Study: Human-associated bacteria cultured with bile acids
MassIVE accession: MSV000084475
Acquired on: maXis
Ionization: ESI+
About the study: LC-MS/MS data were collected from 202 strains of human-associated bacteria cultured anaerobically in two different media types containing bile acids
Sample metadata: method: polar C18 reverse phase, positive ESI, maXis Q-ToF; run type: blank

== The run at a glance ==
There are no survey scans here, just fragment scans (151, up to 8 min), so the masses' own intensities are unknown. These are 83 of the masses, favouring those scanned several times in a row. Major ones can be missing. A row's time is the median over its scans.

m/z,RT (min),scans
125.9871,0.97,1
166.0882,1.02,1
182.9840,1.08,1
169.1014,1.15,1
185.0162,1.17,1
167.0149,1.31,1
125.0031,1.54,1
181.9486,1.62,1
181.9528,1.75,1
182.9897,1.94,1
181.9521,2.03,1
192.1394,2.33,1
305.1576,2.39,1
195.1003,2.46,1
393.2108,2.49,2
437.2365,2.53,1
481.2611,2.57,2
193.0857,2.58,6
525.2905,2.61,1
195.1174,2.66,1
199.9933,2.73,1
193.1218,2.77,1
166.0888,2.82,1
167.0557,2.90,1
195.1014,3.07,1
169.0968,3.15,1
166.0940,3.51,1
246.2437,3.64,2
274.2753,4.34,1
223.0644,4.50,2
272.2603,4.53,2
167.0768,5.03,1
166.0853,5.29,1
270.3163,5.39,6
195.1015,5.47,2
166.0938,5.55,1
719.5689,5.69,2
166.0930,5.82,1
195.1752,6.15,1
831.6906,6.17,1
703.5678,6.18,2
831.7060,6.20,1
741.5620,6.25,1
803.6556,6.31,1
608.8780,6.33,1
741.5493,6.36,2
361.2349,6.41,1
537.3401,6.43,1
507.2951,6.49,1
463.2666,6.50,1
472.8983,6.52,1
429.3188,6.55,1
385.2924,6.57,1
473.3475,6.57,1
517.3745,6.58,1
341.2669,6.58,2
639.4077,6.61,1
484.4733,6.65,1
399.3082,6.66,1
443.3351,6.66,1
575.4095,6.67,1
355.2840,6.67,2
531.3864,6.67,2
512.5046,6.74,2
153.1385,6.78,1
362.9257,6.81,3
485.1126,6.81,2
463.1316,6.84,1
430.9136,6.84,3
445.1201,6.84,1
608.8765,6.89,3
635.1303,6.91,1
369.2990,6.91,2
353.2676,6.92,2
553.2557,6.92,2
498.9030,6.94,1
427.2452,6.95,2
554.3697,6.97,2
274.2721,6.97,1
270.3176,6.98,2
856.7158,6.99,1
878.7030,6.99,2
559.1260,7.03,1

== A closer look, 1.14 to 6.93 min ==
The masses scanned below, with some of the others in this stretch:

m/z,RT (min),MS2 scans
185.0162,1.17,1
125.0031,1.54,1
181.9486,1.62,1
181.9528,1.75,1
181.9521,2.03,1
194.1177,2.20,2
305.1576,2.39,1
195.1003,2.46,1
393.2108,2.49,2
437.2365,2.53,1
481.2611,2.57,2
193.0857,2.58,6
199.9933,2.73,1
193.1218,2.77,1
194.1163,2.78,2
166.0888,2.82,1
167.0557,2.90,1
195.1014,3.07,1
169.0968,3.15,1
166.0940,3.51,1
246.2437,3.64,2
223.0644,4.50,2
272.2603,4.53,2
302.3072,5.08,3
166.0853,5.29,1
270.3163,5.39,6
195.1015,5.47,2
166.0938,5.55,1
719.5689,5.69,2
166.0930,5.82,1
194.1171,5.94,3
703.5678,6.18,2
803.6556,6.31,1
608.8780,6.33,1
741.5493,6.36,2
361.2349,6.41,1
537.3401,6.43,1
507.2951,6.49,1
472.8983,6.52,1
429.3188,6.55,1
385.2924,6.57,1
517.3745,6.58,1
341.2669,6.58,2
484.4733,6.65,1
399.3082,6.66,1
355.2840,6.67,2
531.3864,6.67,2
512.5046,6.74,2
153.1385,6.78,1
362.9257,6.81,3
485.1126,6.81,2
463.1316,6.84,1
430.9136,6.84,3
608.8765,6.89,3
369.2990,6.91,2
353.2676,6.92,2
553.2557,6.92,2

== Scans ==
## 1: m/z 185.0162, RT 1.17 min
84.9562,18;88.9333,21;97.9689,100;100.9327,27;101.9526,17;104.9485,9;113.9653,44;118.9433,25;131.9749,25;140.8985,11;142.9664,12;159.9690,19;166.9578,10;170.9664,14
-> Reads as inorganic or metal-containing ion.

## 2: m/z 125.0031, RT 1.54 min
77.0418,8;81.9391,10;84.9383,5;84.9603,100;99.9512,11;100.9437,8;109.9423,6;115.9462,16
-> Reads as inorganic or metal-containing ion.

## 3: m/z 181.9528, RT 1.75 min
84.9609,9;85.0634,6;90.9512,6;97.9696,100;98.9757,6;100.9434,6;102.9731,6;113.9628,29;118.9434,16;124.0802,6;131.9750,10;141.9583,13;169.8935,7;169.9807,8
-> Reads as inorganic or metal-containing ion.

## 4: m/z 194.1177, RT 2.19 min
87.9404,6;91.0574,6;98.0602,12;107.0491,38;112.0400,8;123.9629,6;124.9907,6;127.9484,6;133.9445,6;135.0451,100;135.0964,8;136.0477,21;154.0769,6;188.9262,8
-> Ion formula C11H16NO2+; adduct and structure open. A better scan would help confirm this.

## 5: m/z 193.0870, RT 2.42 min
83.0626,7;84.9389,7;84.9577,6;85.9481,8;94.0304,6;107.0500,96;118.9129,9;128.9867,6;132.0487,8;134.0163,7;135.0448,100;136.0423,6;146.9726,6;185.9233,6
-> C11H13O3+; most likely C11H12O3 as [M+H]+. No structure assigned. A better scan would help confirm this.
Fragment ions:
- 107.0500: C7H7O+ loss of C4H6O2
- 135.0448: C8H7O2+ loss of C3H6O
Structure candidates for C11H12O3 [M+H]+, most likely first:
- 0.21 Piperonyl acetone, CC(=O)CCc1ccc2c(c1)OCO2
- 0.07 2,2-dimethyl-4H-1,3-benzodioxine-6-carbaldehyde, CC1(C)OCc2cc(C=O)ccc2O1
- 0.72 something else

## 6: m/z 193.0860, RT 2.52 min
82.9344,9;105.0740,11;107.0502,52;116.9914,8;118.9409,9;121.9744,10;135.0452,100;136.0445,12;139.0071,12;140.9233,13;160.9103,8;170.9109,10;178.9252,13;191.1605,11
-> Tentative composition C11H13O3+.

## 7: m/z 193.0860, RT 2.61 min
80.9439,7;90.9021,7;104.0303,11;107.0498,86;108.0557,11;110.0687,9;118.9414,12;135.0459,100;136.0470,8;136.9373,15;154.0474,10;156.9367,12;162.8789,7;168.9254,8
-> Ion formula C11H13O3+; adduct and structure open. A better scan would help confirm this. Some main peaks are unassigned, so the spectrum may be mixed.

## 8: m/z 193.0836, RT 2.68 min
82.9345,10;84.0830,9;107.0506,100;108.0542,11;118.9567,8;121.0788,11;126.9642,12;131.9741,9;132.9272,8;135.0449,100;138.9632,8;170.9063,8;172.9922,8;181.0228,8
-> Tentative composition C9H14NaO3+. A better scan would help confirm this.

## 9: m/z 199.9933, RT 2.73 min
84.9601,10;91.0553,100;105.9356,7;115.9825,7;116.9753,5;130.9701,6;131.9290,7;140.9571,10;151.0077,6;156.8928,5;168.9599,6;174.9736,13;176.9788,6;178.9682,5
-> Reads as inorganic or metal-containing ion.

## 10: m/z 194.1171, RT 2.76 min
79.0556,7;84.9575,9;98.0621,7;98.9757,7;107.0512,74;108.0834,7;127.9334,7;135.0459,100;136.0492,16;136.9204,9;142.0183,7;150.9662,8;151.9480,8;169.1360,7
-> Tentative composition C11H16NO2+. A better scan would help confirm this. Some main peaks are unassigned, so the spectrum may be mixed.

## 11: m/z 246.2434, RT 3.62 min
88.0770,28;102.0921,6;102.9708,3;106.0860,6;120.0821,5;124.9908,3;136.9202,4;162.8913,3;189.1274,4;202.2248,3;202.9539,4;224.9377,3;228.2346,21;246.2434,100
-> Tentative composition C14H32NO2+.

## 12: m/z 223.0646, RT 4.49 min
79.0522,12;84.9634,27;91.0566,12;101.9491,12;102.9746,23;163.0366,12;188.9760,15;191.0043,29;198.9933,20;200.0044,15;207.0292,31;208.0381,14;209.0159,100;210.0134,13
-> Tentative composition C9H19S3+. A better scan would help confirm this. Some main peaks are unassigned, so the spectrum may be mixed.

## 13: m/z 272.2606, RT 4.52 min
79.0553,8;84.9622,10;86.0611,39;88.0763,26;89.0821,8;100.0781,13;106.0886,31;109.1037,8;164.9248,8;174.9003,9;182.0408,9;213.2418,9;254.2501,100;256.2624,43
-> Neutral losses: H2O to 254.2501. Small ions: 88.0763 C4H10NO+.

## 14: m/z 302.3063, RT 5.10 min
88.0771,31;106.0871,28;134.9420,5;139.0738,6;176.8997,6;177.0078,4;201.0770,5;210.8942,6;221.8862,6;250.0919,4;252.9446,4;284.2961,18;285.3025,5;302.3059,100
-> Ion formula C18H40NO2+; adduct and structure open.

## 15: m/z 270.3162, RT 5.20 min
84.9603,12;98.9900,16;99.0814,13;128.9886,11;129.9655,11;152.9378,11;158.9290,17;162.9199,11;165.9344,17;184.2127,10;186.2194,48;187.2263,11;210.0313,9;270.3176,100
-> No confident match or formula.

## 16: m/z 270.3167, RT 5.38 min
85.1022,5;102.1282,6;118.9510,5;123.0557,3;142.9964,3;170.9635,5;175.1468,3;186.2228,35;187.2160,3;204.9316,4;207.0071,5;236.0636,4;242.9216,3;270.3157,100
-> Ion formula C18H40N+; adduct and structure open. A better scan would help confirm this.

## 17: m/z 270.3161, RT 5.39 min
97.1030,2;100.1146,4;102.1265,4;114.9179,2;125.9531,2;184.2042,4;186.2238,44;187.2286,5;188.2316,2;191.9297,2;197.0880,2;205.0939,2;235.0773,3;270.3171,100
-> Ion formula C18H40N+; adduct and structure open. A better scan would help confirm this.

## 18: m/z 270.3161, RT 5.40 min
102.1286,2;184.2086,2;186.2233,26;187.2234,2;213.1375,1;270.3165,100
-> Ion formula C18H40N+; adduct and structure open. A better scan would help confirm this.

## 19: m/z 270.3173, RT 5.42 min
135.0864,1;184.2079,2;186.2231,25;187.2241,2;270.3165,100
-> Tentative composition C18H40N+. A better scan would help confirm this.

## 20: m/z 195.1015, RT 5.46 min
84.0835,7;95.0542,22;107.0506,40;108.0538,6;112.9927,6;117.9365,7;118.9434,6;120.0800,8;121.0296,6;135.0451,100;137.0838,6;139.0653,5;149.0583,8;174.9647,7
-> Ion formula C11H15O3+; adduct and structure open. A better scan would help confirm this.

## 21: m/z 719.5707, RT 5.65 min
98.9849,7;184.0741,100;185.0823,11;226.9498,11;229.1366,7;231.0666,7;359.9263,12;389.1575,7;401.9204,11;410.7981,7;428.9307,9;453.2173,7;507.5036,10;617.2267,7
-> Tentative composition C39H80N2O7P+.
Fragment ions:
- 98.9849: H4O4P+
- 184.0741: C5H15NO4P+

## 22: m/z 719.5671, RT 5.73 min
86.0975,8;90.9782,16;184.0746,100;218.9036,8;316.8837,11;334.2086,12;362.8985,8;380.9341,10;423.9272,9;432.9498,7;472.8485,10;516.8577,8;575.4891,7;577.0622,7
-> Tentative composition C39H80N2O7P+. A better scan would help confirm this.

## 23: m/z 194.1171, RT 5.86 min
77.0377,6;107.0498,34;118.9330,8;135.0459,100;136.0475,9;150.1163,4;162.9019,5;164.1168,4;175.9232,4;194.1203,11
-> Ion formula C11H16NO2+; adduct and structure open. A better scan would help confirm this. Some main peaks are unassigned, so the spectrum may be mixed.

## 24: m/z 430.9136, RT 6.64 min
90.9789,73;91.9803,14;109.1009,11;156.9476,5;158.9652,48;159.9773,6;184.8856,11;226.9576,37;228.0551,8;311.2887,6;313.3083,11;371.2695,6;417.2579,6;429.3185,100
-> Reads as salt cluster ion.

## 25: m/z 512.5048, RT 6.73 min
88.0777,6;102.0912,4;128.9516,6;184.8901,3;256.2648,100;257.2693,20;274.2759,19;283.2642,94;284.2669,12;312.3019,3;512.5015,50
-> Ion formula C32H66NO3+; adduct and structure open. A better scan would help confirm this.
Fragment ions:
- 256.2648: C16H34NO+
- 283.2642: C18H35O2+
- 512.5015: C32H66NO3+ (precursor)

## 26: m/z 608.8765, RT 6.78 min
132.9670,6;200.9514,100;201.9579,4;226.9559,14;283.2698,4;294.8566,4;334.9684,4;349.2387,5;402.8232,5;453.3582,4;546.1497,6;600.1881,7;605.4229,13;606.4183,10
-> Reads as inorganic or metal-containing ion. A better scan would help confirm this.

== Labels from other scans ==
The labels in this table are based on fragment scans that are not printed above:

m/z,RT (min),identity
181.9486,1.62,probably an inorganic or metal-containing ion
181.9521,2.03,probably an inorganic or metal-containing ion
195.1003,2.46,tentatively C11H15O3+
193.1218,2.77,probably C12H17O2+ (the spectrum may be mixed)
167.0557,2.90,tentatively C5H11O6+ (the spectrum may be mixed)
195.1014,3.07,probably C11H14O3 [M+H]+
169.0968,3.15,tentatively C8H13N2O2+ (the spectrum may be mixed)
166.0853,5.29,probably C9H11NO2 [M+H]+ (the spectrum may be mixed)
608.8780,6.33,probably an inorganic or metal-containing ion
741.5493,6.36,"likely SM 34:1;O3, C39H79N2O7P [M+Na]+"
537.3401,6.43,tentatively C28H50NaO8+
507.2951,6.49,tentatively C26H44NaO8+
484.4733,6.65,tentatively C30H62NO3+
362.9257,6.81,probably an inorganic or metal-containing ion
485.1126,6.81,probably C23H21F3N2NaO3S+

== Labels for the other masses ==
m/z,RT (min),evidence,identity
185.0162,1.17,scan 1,probably an inorganic or metal-containing ion
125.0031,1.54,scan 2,probably an inorganic or metal-containing ion
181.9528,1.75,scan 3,probably an inorganic or metal-containing ion
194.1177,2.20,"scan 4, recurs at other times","probably C11H16NO2+ (perhaps background, or a peak's tail)"
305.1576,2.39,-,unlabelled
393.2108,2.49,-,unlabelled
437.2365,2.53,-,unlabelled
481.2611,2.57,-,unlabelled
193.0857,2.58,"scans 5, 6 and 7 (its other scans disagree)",probably C11H12O3 [M+H]+
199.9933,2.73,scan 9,probably an inorganic or metal-containing ion
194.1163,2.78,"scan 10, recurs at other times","tentatively C11H16NO2+ (the spectrum may be mixed) (perhaps background, or a peak's tail)"
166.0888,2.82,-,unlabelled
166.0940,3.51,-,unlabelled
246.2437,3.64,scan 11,tentatively C14H32NO2+
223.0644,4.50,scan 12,tentatively C9H19S3+ (the spectrum may be mixed)
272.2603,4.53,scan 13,unlabelled
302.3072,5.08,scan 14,probably C18H40NO2+
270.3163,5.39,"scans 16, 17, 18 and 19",probably C18H40N+
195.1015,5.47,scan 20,probably C11H15O3+
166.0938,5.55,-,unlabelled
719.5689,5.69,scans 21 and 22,tentatively C39H80N2O7P+
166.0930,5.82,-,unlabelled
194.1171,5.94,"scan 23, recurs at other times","probably C11H16NO2+ (the spectrum may be mixed) (perhaps background, or a peak's tail)"
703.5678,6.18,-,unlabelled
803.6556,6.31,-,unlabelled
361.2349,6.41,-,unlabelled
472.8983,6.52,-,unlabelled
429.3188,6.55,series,"probably an ethoxylated polymer, in a series 44.026 Da apart in neutral mass"
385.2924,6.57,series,"probably an ethoxylated polymer, in a series 44.026 Da apart in neutral mass"
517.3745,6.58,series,"probably an ethoxylated polymer, in a series 44.026 Da apart in neutral mass"
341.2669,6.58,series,"probably an ethoxylated polymer, in a series 44.026 Da apart in neutral mass"
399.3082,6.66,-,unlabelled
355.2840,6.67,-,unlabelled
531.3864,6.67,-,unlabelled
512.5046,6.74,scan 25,probably C32H66NO3+
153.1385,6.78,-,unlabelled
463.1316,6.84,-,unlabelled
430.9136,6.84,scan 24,probably a salt cluster ion
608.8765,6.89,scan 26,probably an inorganic or metal-containing ion
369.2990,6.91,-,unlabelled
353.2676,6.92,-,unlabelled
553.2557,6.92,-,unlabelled